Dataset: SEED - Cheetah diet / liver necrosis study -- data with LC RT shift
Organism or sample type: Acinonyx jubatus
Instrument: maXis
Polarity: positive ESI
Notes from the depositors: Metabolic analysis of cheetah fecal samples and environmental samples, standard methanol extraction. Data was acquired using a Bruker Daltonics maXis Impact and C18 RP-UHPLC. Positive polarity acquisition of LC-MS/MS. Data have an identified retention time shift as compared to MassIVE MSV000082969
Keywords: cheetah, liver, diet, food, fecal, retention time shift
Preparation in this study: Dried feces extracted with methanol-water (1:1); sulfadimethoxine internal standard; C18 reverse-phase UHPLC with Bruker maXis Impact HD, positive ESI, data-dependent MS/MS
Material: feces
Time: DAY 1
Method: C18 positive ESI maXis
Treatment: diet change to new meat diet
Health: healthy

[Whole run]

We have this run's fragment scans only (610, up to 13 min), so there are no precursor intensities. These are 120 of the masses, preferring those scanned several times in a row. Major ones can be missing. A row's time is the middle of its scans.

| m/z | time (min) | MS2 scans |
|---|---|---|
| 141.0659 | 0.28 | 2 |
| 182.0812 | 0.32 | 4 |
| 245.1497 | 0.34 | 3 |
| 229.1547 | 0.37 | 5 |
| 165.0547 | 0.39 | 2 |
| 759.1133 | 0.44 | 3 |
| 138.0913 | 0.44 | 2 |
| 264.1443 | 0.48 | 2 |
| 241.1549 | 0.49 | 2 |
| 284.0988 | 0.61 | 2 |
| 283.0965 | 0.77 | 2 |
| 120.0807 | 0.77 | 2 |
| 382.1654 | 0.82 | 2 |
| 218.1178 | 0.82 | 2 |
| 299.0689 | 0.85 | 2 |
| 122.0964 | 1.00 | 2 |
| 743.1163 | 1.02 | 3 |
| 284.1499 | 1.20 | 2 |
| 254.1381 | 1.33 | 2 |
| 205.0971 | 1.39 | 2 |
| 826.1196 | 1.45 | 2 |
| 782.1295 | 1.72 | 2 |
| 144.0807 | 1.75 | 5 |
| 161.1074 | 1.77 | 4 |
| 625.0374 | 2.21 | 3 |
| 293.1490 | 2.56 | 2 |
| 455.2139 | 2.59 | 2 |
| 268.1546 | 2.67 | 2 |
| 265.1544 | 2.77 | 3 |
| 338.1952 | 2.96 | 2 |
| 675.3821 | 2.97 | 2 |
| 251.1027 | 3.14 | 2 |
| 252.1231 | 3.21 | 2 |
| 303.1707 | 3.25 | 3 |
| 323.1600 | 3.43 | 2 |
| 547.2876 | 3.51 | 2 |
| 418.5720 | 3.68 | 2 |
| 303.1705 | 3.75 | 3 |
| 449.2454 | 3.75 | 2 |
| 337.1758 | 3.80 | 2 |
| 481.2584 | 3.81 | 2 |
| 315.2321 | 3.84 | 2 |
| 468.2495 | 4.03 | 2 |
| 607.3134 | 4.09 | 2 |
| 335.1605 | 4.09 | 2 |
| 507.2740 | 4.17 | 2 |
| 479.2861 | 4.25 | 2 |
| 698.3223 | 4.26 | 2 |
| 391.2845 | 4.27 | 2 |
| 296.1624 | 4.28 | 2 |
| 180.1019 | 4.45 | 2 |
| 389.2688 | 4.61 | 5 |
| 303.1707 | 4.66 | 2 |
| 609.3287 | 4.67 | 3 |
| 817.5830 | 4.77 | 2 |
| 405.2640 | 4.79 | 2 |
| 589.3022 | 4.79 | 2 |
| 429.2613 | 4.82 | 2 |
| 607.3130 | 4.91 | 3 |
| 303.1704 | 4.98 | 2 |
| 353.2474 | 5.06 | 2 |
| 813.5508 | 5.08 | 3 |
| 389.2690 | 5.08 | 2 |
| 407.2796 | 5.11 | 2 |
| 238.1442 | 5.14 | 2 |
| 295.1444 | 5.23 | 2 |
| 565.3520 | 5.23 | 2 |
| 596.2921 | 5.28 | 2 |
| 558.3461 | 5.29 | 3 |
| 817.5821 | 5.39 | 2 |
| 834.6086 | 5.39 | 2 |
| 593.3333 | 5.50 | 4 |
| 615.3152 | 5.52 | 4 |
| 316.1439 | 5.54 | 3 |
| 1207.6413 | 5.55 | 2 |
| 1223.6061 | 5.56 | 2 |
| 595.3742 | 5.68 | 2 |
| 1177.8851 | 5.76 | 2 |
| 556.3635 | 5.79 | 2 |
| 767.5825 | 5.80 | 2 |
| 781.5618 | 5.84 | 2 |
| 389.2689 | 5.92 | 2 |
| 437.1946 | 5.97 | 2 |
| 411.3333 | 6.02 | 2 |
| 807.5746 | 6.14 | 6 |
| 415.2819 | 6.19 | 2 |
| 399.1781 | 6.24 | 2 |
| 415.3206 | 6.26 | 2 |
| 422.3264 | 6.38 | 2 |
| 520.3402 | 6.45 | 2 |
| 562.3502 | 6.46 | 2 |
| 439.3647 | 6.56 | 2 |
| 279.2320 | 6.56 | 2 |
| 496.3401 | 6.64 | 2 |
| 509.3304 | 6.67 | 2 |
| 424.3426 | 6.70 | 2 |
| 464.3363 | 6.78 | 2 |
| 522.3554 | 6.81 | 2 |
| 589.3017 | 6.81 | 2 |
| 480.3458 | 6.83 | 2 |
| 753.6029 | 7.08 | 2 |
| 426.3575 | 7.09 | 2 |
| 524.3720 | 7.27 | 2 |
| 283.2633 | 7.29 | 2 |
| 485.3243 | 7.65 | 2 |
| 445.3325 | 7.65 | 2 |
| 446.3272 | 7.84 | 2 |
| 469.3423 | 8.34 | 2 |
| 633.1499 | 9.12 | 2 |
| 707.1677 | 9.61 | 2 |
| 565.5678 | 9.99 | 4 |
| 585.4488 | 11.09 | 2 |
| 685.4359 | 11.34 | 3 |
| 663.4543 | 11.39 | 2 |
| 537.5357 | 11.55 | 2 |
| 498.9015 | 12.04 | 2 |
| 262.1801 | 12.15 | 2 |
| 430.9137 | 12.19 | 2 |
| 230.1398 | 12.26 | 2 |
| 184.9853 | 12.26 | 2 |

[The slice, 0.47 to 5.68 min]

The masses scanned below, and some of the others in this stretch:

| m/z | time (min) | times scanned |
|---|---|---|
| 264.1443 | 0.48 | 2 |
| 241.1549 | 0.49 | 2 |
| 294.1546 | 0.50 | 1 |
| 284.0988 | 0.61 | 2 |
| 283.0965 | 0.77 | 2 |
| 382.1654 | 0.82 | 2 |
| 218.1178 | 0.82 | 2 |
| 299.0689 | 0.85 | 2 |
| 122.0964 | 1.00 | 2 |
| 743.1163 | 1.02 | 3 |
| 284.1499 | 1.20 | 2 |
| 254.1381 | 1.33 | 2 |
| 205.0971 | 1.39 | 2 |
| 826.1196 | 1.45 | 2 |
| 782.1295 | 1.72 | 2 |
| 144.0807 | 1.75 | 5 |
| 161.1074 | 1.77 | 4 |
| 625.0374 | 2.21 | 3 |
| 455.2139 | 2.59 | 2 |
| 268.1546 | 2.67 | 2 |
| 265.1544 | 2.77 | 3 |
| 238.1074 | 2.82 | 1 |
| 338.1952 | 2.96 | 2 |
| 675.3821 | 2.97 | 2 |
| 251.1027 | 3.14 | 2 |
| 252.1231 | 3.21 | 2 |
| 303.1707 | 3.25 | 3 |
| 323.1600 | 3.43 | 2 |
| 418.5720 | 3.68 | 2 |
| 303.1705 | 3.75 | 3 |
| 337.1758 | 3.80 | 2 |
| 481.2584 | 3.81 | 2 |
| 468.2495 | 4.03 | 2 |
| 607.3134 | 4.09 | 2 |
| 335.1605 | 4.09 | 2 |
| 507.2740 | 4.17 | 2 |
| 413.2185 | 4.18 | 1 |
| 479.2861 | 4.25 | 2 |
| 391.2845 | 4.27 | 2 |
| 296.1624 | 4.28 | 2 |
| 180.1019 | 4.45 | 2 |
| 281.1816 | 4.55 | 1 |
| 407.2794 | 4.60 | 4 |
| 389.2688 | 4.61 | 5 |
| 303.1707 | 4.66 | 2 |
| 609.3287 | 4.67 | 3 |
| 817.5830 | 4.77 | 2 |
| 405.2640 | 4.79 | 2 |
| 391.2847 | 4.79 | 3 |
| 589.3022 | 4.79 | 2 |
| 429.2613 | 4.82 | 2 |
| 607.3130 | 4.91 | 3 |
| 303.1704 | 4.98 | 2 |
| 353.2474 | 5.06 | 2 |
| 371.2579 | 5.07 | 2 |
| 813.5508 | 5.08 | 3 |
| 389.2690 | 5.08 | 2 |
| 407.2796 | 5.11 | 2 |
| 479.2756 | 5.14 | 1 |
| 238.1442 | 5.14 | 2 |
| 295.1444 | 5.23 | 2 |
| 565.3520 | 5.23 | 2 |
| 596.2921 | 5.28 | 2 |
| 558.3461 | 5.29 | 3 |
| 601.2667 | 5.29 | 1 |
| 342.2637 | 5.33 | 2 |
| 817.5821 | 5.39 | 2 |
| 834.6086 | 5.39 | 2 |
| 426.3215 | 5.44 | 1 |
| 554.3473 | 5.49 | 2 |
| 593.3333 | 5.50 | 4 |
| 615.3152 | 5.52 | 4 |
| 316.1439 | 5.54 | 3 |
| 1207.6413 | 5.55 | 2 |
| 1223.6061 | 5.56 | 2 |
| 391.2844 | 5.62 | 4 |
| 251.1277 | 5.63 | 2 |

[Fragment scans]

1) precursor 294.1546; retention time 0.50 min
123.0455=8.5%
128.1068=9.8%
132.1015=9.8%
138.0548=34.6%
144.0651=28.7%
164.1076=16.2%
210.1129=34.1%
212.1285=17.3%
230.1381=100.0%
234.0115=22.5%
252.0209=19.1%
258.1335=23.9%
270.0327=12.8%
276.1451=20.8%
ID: C12H24NO7+; most likely C12H23NO7 as [M+H]+. No structure assigned.
Candidates for C12H23NO7 [M+H]+, with the chance of each:
- CC(C)CC(NC(C=O)C(O)C(O)C(O)CO)C(=O)O (0.42)
- CC(C)CC(NCC(=O)C(O)C(O)C(O)CO)C(=O)O (0.06)
- other (0.52)
Annotated peaks:
- 128.1068 C7H14NO+
- 132.1015 C6H14NO2+
- 138.0548 C7H8NO2+
- 144.0651 C6H10NO3+
- 164.1076 C10H14NO+
- 210.1129 C11H16NO3+
- 212.1285 C11H18NO3+
- 230.1381 C11H20NO4+ (CH2O2 + H2O lost)
- 258.1335 C12H20NO5+ (2 H2O lost)
- 276.1451 C12H22NO6+ (H2O lost)

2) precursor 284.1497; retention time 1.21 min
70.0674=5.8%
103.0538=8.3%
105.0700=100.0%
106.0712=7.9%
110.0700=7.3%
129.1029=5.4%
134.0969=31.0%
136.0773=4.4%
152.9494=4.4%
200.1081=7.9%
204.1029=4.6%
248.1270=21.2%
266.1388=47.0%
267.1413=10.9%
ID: C14H22NO5+; most likely C14H21NO5 as [M+H]+. No structure assigned.
Annotated peaks:
- 103.0538 C8H7+
- 105.0700 C8H9+
- 134.0969 C9H12N+
- 204.1029 C12H14NO2+
- 266.1388 C14H20NO4+ (H2O lost)

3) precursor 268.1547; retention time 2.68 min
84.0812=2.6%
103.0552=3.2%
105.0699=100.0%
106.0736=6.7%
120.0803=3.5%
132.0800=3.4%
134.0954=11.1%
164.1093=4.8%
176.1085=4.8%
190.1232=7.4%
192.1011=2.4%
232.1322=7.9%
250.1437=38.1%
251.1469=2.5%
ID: C14H22NO4+; most likely C14H21NO4 as [M+H]+. No structure assigned.
Annotated peaks:
- 105.0699 C8H9+
- 190.1232 C12H16NO+ (C2H6O3 lost)
- 232.1322 C14H18NO2+ (2 H2O lost)
- 250.1437 C14H20NO3+ (H2O lost)

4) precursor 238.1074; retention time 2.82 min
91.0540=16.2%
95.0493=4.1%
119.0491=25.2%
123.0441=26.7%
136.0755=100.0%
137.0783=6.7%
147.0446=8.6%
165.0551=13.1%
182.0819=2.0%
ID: [M+H]+ of C12H15NO4; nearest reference CCC(=O)NC(Cc1ccc(O)cc1)C(=O)O, or a close isomer.
Annotated peaks:
- 91.0540 C7H7+
- 95.0493 C6H7O+
- 119.0491 C8H7O+
- 123.0441 C7H7O2+
- 136.0755 C8H10NO+
- 147.0446 C9H7O2+ (C3H9NO2 lost)
- 165.0551 C9H9O3+ (C3H7NO lost)
- 182.0819 C9H12NO3+ (C3H4O lost)

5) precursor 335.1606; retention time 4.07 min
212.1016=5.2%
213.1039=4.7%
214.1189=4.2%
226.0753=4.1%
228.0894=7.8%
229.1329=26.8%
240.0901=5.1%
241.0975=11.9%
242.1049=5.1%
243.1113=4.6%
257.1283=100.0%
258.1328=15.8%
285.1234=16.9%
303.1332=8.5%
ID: C17H23N2O5+; most likely C17H22N2O5 as [M+H]+. No structure assigned.
Annotated peaks:
- 229.1329 C14H17N2O+
- 241.0975 C14H13N2O2+
- 257.1283 C15H17N2O2+ (C2H6O3 lost)
- 285.1234 C16H17N2O3+
- 303.1332 C16H19N2O4+ (CH4O lost)

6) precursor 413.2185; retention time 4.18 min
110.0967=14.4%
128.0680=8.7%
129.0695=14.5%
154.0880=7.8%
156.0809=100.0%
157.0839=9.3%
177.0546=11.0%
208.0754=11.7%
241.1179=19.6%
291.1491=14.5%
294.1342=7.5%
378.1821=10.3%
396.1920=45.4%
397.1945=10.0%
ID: The ion is C22H29N4O4+. Class: Carboxylic acids and derivatives.
Annotated peaks:
- 110.0967 C7H12N+
- 129.0695 C10H9+
- 156.0809 C11H10N+
- 177.0546 C10H9O3+
- 208.0754 C14H10NO+
- 241.1179 C11H17N2O4+
- 291.1491 C19H19N2O+
- 378.1821 C22H24N3O3+ (H2O + NH3 lost)
- 396.1920 C22H26N3O4+ (NH3 lost)

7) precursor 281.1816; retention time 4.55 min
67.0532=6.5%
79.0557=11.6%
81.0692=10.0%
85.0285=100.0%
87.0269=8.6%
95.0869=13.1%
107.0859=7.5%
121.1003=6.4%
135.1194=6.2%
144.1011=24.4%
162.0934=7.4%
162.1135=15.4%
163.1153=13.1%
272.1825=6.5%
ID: No annotation.

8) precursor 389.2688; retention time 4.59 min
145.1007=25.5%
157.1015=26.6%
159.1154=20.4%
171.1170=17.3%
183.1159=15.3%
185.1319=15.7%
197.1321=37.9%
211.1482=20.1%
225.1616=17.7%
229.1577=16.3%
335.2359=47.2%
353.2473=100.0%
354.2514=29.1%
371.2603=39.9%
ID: The ion is C24H37O4+.
Candidates for C24H36O4 [M+H]+, with the chance of each:
- CC(CCC(=O)O)C1CCC2C3=CCC4CC(O)CCC4(C)C3=CC(O)C21C (0.13)
- other (0.87)
Annotated peaks:
- 145.1007 C11H13+
- 157.1015 C12H13+
- 171.1170 C13H15+
- 183.1159 C14H15+
- 185.1319 C14H17+
- 197.1321 C15H17+
- 211.1482 C16H19+
- 335.2359 C24H31O+ (3 H2O lost)
- 353.2473 C24H33O2+ (2 H2O lost)

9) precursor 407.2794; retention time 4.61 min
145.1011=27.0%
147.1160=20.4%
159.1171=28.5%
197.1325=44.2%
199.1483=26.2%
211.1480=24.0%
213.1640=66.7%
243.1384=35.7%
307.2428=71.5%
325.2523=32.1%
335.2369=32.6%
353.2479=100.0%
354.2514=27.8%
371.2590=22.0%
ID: [M+H]+ of 3-alpha-7-beta-12-keto (C24H38O5); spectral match. CC(CCC(=O)O)C1CCC2C3C(O)CC4CC(O)CCC4(C)C3CC(=O)C12C. Class: Steroids and steroid derivatives.
Annotated peaks:
- 145.1011 C11H13+
- 147.1160 C11H15+
- 159.1171 C12H15+
- 197.1325 C15H17+
- 199.1483 C15H19+
- 211.1480 C16H19+
- 213.1640 C16H21+
- 307.2428 C23H31+
- 325.2523 C23H33O+
- 335.2369 C24H31O+
- 353.2479 C24H33O2+ (3 H2O lost)
- 371.2590 C24H35O3+ (2 H2O lost)

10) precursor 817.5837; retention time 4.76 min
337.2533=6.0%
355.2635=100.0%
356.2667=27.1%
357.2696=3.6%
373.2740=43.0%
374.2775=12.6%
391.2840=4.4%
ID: The ion is C48H81O10+. Class: Steroids and steroid derivatives.
Annotated peaks:
- 337.2533 C24H33O+
- 355.2635 C24H35O2+
- 373.2740 C24H37O3+
- 391.2840 C24H39O4+

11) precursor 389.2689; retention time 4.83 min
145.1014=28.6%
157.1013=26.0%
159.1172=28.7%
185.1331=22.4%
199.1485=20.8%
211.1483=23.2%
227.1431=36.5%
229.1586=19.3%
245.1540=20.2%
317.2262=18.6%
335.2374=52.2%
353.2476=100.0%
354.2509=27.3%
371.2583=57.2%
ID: The ion is C24H37O4+. Class: Steroids and steroid derivatives.
Annotated peaks:
- 145.1014 C11H13+
- 157.1013 C12H13+
- 159.1172 C12H15+
- 185.1331 C14H17+
- 199.1485 C15H19+
- 211.1483 C16H19+
- 227.1431 C16H19O+
- 229.1586 C16H21O+
- 245.1540 C16H21O2+
- 317.2262 C24H29+
- 335.2374 C24H31O+ (3 H2O lost)
- 353.2476 C24H33O2+ (2 H2O lost)
- 371.2583 C24H35O3+ (H2O lost)

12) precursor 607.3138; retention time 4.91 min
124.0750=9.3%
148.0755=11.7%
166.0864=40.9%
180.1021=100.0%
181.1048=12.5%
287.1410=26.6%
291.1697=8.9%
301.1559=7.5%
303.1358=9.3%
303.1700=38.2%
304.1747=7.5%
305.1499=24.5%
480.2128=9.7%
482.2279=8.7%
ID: C33H43N4O7+; most likely C33H42N4O7 as [M+H]+. No structure assigned.
Annotated peaks:
- 124.0750 C7H10NO+
- 148.0755 C9H10NO+
- 166.0864 C9H12NO2+
- 180.1021 C10H14NO2+
- 287.1410 C19H17N3+•
- 291.1697 C16H23N2O3+
- 303.1700 C17H23N2O3+
- 305.1499 C16H21N2O4+
- 480.2128 C26H30N3O6+
- 482.2279 C26H32N3O6+

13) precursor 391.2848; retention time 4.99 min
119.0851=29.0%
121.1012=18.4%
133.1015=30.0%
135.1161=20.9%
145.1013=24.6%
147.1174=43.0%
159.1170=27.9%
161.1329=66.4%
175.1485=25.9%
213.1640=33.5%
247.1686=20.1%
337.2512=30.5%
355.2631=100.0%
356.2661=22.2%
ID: C24H39O4+; most likely C24H38O4 as [M+H]+. No structure assigned. Class: Steroids and steroid derivatives.
Candidates, with the chance of each:
- CC(CCC(=O)O)C1CCC2C3CC(=O)C4CC(O)CCC4(C)C3CCC12C as [M+H]+ (0.16)
- 3beta,7beta-Dihydroxychol-5-en-24-oic Acid, CC(CCC(=O)O)C1CCC2C3C(O)C=C4CC(O)CCC4(C)C3CCC12C as [M+H]+ (0.06)
- Muricholic acid, CC(CCC(=O)O)C1CCC2C3C(O)C(O)C4CC(O)CCC4(C)C3CCC12C as [M+H-H2O]+ (0.04)
- 12alpha-hydroxy-3-oxo-5beta-cholan-24-oate, CC(CCC(=O)O)C1CCC2C3CCC4CC(=O)CCC4(C)C3CC(O)C12C as [M+H]+ (0.04)
- other (0.70)
Annotated peaks:
- 119.0851 C9H11+
- 121.1012 C9H13+
- 133.1015 C10H13+
- 135.1161 C10H15+
- 145.1013 C11H13+
- 147.1174 C11H15+
- 159.1170 C12H15+
- 161.1329 C12H17+
- 175.1485 C13H19+
- 213.1640 C16H21+
- 247.1686 C16H23O2+
- 355.2631 C24H35O2+ (2 H2O lost)

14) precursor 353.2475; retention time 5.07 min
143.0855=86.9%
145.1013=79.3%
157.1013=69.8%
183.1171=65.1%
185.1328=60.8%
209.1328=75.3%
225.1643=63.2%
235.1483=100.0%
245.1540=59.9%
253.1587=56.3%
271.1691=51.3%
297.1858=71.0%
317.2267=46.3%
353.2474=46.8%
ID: The ion is C24H33O2+. Class: Steroids and steroid derivatives. May be an in-source fragment.
Annotated peaks:
- 143.0855 C11H11+
- 145.1013 C11H13+
- 157.1013 C12H13+
- 183.1171 C14H15+
- 185.1328 C14H17+
- 209.1328 C16H17+
- 225.1643 C17H21+
- 235.1483 C18H19+
- 245.1540 C16H21O2+
- 253.1587 C18H21O+
- 271.1691 C18H23O2+ (C6H10 lost)
- 297.1858 C20H25O2+ (C4H8 lost)
- 317.2267 C24H29+ (2 H2O lost)
- 353.2474 precursor

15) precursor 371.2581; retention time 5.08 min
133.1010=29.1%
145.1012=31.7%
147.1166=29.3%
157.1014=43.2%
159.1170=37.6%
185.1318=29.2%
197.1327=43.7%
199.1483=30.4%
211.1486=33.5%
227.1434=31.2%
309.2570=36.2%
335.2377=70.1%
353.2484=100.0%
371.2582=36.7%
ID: The ion is C24H35O3+. Class: Steroids and steroid derivatives. May be an in-source fragment.
Annotated peaks:
- 133.1010 C10H13+
- 145.1012 C11H13+
- 147.1166 C11H15+
- 157.1014 C12H13+
- 159.1170 C12H15+
- 185.1318 C14H17+
- 197.1327 C15H17+
- 199.1483 C15H19+
- 211.1486 C16H19+
- 227.1434 C16H19O+
- 309.2570 C23H33+ (CH2O3 lost)
- 335.2377 C24H31O+ (2 H2O lost)
- 353.2484 C24H33O2+ (H2O lost)
- 371.2582 precursor

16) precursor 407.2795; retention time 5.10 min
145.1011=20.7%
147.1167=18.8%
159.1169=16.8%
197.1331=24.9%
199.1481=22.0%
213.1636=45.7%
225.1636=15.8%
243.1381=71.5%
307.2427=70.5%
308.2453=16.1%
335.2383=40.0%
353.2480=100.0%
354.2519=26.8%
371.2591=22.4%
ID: Putatively 3-alpha-7-beta-12-keto (C24H38O5, [M+H]+): CC(CCC(=O)O)C1CCC2C3C(O)CC4CC(O)CCC4(C)C3CC(=O)C12C Regioisomers cannot be ruled out by MS2.
Annotated peaks:
- 145.1011 C11H13+
- 147.1167 C11H15+
- 159.1169 C12H15+
- 197.1331 C15H17+
- 199.1481 C15H19+
- 213.1636 C16H21+
- 307.2427 C23H31+
- 353.2480 C24H33O2+ (3 H2O lost)
- 371.2591 C24H35O3+ (2 H2O lost)

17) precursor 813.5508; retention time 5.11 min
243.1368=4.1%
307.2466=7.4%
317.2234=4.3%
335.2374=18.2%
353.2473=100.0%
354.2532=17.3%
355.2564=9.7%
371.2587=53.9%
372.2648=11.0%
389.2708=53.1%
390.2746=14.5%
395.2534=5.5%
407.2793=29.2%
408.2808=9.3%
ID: Appears at about the same time as scan 16, and the two masses fit one molecule, C24H38O5, as [M+H]+ there and [2M+H]+ here. So this ion is probably C48H77O10+.
Annotated peaks:
- 335.2374 C24H31O+
- 353.2473 C24H33O2+
- 371.2587 C24H35O3+
- 407.2793 C24H39O5+

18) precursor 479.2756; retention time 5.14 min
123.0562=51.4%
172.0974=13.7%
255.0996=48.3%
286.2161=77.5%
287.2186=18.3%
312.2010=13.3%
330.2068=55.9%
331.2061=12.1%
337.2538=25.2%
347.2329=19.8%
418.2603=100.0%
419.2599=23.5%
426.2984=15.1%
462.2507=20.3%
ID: The ion is C25H39N2O7+.
Annotated peaks:
- 123.0562 C6H7N2O+
- 172.0974 C8H14NO3+
- 286.2161 C19H28NO+
- 312.2010 C13H30NO7+
- 330.2068 C20H28NO3+
- 331.2061 C24H27O+
- 337.2538 C24H33O+
- 347.2329 C20H31N2O3+
- 418.2603 C24H36NO5+ (CH3NO2 lost)

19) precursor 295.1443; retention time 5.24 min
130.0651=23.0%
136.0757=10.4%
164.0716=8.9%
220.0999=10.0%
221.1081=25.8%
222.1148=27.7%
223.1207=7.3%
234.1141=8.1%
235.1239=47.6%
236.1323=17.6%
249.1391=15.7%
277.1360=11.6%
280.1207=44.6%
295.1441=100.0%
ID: The ion is C18H19N2O2+. Class: Indoles and derivatives.
Annotated peaks:
- 130.0651 C9H8N+
- 136.0757 C8H10NO+
- 164.0716 C9H10NO2+
- 220.0999 C15H12N2+•
- 221.1081 C15H13N2+ (C3H6O2 lost)
- 222.1148 C15H14N2+•
- 235.1239 C16H15N2+ (C2H4O2 lost)
- 249.1391 C17H17N2+ (CH2O2 lost)
- 280.1207 C17H16N2O2+•
- 295.1441 precursor

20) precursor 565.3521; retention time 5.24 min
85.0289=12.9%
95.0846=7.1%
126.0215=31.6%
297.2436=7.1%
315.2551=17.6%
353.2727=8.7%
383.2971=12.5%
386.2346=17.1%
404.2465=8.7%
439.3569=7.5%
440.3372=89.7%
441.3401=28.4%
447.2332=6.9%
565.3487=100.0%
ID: C27H53N2O8S+; most likely C27H52N2O8S as [M+H]+. No structure assigned.
Candidates for C27H52N2O8S [M+H]+, with the chance of each:
- C[N+](C)(C)CC(CC(=O)[O-])OC(=O)CCCCCCCCCCCCCCCCC(=O)NCCS(=O)(=O)O (in silico) (0.22)
- other (0.78)
Annotated peaks:
- 85.0289 C4H5O2+
- 95.0846 C7H11+
- 126.0215 C2H8NO3S+
- 383.2971 C23H43O2S+
- 404.2465 C20H38NO5S+
- 440.3372 C25H46NO5+
- 565.3487 precursor

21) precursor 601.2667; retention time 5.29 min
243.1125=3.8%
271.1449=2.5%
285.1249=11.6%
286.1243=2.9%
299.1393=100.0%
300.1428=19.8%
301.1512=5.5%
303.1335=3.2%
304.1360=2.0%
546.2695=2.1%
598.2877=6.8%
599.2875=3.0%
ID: C33H37N4O7+; most likely C33H36N4O7 as [M+H]+. No structure assigned. Class: Tetrapyrroles and derivatives.
Annotated peaks:
- 299.1393 C17H19N2O3+
- 301.1512 C12H21N4O5+

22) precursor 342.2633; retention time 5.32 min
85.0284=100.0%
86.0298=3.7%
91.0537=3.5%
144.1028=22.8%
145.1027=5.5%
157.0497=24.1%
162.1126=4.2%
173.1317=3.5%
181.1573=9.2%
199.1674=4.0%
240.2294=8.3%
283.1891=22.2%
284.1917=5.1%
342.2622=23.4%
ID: Level 3: CAR 12:1 | C19H35NO4 | [M+H]+. Double-bond position and branching are not determined.
Annotated peaks:
- 85.0284 C4H5O2+
- 144.1028 C7H14NO2+
- 157.0497 C7H9O4+
- 162.1126 C7H16NO3+
- 342.2622 precursor

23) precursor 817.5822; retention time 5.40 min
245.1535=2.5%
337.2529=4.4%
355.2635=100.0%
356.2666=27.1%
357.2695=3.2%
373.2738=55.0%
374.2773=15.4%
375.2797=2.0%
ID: The ion is C48H81O10+. Class: Steroids and steroid derivatives.
Annotated peaks:
- 337.2529 C24H33O+
- 355.2635 C24H35O2+
- 373.2738 C24H37O3+

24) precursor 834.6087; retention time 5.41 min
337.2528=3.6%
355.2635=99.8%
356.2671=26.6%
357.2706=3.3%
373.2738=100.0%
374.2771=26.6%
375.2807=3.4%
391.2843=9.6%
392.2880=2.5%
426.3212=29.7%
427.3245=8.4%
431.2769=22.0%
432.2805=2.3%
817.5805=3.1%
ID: The ion is C48H84NO10+. Class: Steroids and steroid derivatives.
Annotated peaks:
- 355.2635 C24H35O2+
- 373.2738 C24H37O3+
- 391.2843 C24H39O4+
- 426.3212 C24H44NO5+

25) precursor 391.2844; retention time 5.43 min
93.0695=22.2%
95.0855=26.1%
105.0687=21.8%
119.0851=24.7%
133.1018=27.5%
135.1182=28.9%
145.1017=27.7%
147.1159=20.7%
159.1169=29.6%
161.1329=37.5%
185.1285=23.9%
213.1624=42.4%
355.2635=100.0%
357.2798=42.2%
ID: C24H39O4+; most likely C24H40O5 as [M+H-H2O]+. No structure assigned. Class: Steroids and steroid derivatives.
Candidates, with the chance of each:
- 3alpha,12alpha-Dihydroxy-5beta-chol-8-en-24-oic Acid, CC(CCC(=O)O)C1CCC2C3=C(CC(O)C21C)C1(C)CCC(O)CC1CC3 as [M+H]+ (0.16)
- cholic acid, CC(CCC(=O)O)C1CCC2C3C(O)CC4CC(O)CCC4(C)C3CC(O)C12C as [M+H-H2O]+ (0.10)
- avicholic acid, CC(CCC(=O)O)C1C(O)CC2C3C(O)CC4CC(O)CCC4(C)C3CCC21C as [M+H-H2O]+ (0.03)
- other (0.71)
Annotated peaks:
- 93.0695 C7H9+
- 95.0855 C7H11+
- 119.0851 C9H11+
- 133.1018 C10H13+
- 145.1017 C11H13+
- 147.1159 C11H15+
- 159.1169 C12H15+
- 161.1329 C12H17+
- 355.2635 C24H35O2+ (2 H2O lost)

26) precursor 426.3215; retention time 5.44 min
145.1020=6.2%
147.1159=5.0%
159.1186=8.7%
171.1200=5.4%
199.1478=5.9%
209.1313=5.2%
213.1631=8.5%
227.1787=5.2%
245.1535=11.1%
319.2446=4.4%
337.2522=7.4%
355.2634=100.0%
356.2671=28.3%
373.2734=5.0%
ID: cholic acid, CC(CCC(=O)O)C1CCC2C3C(O)CC4CC(O)CCC4(C)C3CC(O)C12C or a close isomer (C24H40O5, [M+NH4]+). Class: Steroids and steroid derivatives.
Candidates for C24H40O5 [M+NH4]+, with the chance of each:
- cholic acid, CC(CCC(=O)O)C1CCC2C3C(O)CC4CC(O)CCC4(C)C3CC(O)C12C (0.41)
- CC(CCC(=O)O)C1C(O)CC2C3C(O)CC4CCCCC4(C)C3CC(O)C21C (0.06)
- CC(CCC(=O)O)C1CC(O)C2C3CCC4CC(O)CCC4(C)C3C(O)CC12C (0.06)
- avicholic acid, CC(CCC(=O)O)C1C(O)CC2C3C(O)CC4CC(O)CCC4(C)C3CCC21C (0.05)
- CC(CCC(=O)O)C1CCC2C3C(O)CC4CC(O)CCC4(C)C3C(O)CC12C (0.03)
- other (0.39)
Annotated peaks:
- 145.1020 C11H13+
- 147.1159 C11H15+
- 199.1478 C15H19+
- 213.1631 C16H21+
- 227.1787 C17H23+
- 337.2522 C24H33O+
- 355.2634 C24H35O2+
- 373.2734 C24H37O3+ (2 H2O + NH3 lost)

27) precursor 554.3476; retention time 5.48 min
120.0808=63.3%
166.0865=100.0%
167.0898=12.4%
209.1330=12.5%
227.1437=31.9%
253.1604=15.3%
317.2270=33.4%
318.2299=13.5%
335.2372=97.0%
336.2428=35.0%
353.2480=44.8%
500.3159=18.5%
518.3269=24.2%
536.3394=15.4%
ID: Level 3: related to the [M+H]+ ion of Phe-gMCA, CC(CCC(=O)NC(Cc1ccccc1)C(=O)O)C1CCC2C3C(O)C(O)C4CC(O)CCC4(C)C3CCC12C, with -H2 (-2.0157 Da). Formula C33H47NO6, [M+H]+. The link is tentative.
Annotated peaks:
- 120.0808 C8H10N+
- 166.0865 C9H12NO2+
- 209.1330 C16H17+
- 227.1437 C16H19O+
- 317.2270 C24H29+
- 335.2372 C24H31O+
- 353.2480 C24H33O2+
- 500.3159 C33H42NO3+ (3 H2O lost)
- 518.3269 C33H44NO4+ (2 H2O lost)

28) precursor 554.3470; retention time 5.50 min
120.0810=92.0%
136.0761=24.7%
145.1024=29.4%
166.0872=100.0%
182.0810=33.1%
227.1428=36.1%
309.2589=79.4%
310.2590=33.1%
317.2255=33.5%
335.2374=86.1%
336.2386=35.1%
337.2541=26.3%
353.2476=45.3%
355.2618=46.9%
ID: C33H48NO6+; most likely C33H47NO6 as [M+H]+. No structure assigned. Class: Steroids and steroid derivatives.
Annotated peaks:
- 120.0810 C8H10N+
- 136.0761 C8H10NO+
- 166.0872 C9H12NO2+
- 182.0810 C9H12NO3+
- 227.1428 C16H19O+
- 317.2255 C24H29+
- 335.2374 C24H31O+
- 353.2476 C24H33O2+

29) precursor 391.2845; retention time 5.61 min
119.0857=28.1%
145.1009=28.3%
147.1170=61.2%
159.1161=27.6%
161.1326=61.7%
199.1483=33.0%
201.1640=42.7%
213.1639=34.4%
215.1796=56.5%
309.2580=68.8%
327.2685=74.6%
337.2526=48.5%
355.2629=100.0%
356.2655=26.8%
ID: C24H38O4, seen as [M+H]+. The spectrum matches 12-Ketolithocholic acid, O=C(O)CCC(C)C1CCC2C3CCC4CC(O)CCC4(C)C3CC(=O)C12C (MSI level 2).
Annotated peaks:
- 119.0857 C9H11+
- 145.1009 C11H13+
- 147.1170 C11H15+
- 159.1161 C12H15+
- 161.1326 C12H17+
- 199.1483 C15H19+
- 201.1640 C15H21+
- 213.1639 C16H21+
- 215.1796 C16H23+
- 309.2580 C23H33+
- 327.2685 C23H35O+ (CH2O2 + H2O lost)
- 337.2526 C24H33O+ (3 H2O lost)
- 355.2629 C24H35O2+ (2 H2O lost)

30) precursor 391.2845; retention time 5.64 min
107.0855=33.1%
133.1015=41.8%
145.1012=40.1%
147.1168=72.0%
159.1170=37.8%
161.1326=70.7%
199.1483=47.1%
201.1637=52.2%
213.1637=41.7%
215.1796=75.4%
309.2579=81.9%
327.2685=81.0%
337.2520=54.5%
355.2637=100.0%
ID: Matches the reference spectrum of 12-Ketolithocholic acid. Formula C24H38O4, ion [M+H]+, structure CC(CCC(=O)O)C1CCC2C3CCC4CC(O)CCC4(C)C3CC(=O)C12C. Regioisomers cannot be ruled out by MS2.
Annotated peaks:
- 107.0855 C8H11+
- 133.1015 C10H13+
- 145.1012 C11H13+
- 147.1168 C11H15+
- 159.1170 C12H15+
- 161.1326 C12H17+
- 199.1483 C15H19+
- 201.1637 C15H21+
- 213.1637 C16H21+
- 215.1796 C16H23+
- 309.2579 C23H33+
- 327.2685 C23H35O+ (CH2O2 + H2O lost)
- 337.2520 C24H33O+ (3 H2O lost)
- 355.2637 C24H35O2+ (2 H2O lost)

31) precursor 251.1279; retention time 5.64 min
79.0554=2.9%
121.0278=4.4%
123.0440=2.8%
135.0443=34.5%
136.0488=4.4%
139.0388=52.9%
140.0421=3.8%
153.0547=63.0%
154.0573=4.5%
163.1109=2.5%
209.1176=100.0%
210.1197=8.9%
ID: C14H19O4+; most likely C14H18O4 as [M+H]+. No structure assigned.
Annotated peaks:
- 121.0278 C7H5O2+
- 135.0443 C8H7O2+
- 139.0388 C7H7O3+
- 153.0547 C8H9O3+ (C6H10O lost)
- 209.1176 C12H17O3+ (C2H2O lost)

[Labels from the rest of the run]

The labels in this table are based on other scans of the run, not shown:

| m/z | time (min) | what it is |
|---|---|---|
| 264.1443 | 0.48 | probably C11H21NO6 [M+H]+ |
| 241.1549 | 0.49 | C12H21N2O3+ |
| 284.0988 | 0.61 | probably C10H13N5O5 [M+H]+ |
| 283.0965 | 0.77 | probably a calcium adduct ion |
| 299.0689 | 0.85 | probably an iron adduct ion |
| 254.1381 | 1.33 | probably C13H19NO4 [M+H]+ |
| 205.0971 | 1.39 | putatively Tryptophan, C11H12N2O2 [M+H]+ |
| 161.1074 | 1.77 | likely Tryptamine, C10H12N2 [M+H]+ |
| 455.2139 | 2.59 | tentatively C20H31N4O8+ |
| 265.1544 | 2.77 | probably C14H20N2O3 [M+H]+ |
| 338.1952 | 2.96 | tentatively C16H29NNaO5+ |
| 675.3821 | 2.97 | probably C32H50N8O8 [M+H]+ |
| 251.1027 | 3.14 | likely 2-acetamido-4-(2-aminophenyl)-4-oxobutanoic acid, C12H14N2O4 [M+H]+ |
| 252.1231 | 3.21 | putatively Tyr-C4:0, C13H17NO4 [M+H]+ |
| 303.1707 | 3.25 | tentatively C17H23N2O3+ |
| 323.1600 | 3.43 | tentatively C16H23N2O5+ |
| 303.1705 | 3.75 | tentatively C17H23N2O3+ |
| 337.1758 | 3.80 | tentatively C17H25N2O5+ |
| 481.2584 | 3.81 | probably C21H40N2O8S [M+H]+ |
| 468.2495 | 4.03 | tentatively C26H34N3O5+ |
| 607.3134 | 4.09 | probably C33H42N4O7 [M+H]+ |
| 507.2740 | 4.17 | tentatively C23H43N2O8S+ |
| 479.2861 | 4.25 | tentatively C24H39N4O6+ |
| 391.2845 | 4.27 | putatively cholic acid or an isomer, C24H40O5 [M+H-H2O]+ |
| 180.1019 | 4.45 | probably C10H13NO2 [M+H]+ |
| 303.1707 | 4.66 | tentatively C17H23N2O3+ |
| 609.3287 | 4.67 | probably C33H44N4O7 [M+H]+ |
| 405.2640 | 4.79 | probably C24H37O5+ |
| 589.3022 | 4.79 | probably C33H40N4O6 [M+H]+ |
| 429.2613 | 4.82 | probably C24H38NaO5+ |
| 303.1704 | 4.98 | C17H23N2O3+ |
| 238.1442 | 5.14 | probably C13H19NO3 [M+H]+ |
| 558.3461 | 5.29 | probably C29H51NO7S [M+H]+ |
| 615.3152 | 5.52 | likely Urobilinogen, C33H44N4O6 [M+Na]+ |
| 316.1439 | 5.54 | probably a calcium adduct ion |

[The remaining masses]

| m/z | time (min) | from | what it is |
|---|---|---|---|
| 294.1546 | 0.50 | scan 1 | probably C12H23NO7 [M+H]+ |
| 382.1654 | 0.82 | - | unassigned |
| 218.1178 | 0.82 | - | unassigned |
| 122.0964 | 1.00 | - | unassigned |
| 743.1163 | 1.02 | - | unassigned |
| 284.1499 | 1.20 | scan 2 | probably C14H21NO5 [M+H]+ |
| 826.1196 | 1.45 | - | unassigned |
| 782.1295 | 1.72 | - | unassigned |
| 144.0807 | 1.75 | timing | probably [M+H-NH3]+ of the molecule that gives 161.1074 (likely Tryptamine) |
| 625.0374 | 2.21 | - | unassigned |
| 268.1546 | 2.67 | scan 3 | probably C14H21NO4 [M+H]+ |
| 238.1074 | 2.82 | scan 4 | tentatively CCC(=O)NC(Cc1ccc(O)cc1)C(=O)O or an isomer, C12H15NO4 [M+H]+ |
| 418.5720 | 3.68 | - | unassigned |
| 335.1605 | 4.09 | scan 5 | probably C17H22N2O5 [M+H]+ |
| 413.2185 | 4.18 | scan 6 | C22H29N4O4+ |
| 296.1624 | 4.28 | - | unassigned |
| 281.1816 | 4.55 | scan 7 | unassigned |
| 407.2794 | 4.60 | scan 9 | putatively 3-alpha-7-beta-12-keto, C24H38O5 [M+H]+ |
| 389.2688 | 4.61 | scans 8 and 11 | C24H37O4+ |
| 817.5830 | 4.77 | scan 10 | C48H81O10+ |
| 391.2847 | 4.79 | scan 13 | probably C24H38O4 [M+H]+ |
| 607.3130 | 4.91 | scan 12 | probably C33H42N4O7 [M+H]+ |
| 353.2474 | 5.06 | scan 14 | C24H33O2+ |
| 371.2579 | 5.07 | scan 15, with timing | probably [M+H-2H2O]+ of the molecule that gives 407.2796 (putatively 3-alpha-7-beta-12-keto) |
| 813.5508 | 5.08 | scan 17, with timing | probably [2M+H]+ of the molecule that gives 407.2796 (putatively 3-alpha-7-beta-12-keto) |
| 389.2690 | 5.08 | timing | probably [M+H-H2O]+ of the molecule that gives 407.2796 (putatively 3-alpha-7-beta-12-keto) |
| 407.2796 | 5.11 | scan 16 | putatively 3-alpha-7-beta-12-keto, C24H38O5 [M+H]+ |
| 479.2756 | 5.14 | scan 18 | C25H39N2O7+ |
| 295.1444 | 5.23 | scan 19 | C18H19N2O2+ |
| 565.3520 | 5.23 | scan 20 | probably C27H52N2O8S [M+H]+ |
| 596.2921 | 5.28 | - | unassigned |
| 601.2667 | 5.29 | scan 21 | probably C33H36N4O7 [M+H]+ |
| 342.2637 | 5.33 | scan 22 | CAR 12:1, C19H35NO4 [M+H]+ |
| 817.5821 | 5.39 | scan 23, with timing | probably [2M+H]+ of the molecule that gives 426.3215 (cholic acid or an isomer) |
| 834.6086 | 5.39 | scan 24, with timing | probably [2M+NH4]+ of the molecule that gives 426.3215 (cholic acid or an isomer) |
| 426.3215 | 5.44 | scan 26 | cholic acid or an isomer, C24H40O5 [M+NH4]+ |
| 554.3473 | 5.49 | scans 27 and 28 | probably C33H47NO6 [M+H]+ |
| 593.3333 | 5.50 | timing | probably [M+H]+ of the molecule that gives 615.3152 (likely Urobilinogen) |
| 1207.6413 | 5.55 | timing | probably [2M+Na]+ of the molecule that gives 615.3152 (likely Urobilinogen) |
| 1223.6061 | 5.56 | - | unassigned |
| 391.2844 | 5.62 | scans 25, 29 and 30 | putatively 12-Ketolithocholic acid, C24H38O4 [M+H]+ |
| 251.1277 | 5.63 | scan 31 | probably C14H18O4 [M+H]+ |

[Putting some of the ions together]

- At 1.77 min, 2 masses probably come from one molecule, likely Tryptamine (C10H12N2): 161.1074 [M+H]+ and 144.0807 [M+H-NH3]+.
- At 5.11 min, 4 masses probably come from one molecule, putatively 3-alpha-7-beta-12-keto (C24H38O5): 407.2796 [M+H]+, 389.2690 [M+H-H2O]+, 371.2579 [M+H-2H2O]+ and 813.5508 [2M+H]+.
- At 5.44 min, 3 masses probably come from one molecule, cholic acid or an isomer (C24H40O5): 426.3215 [M+NH4]+, 817.5821 [2M+H]+ and 834.6086 [2M+NH4]+.
- At 5.52 min, 3 masses probably come from one molecule, likely Urobilinogen (C33H44N4O6): 615.3152 [M+Na]+, 593.3333 [M+H]+ and 1207.6413 [2M+Na]+.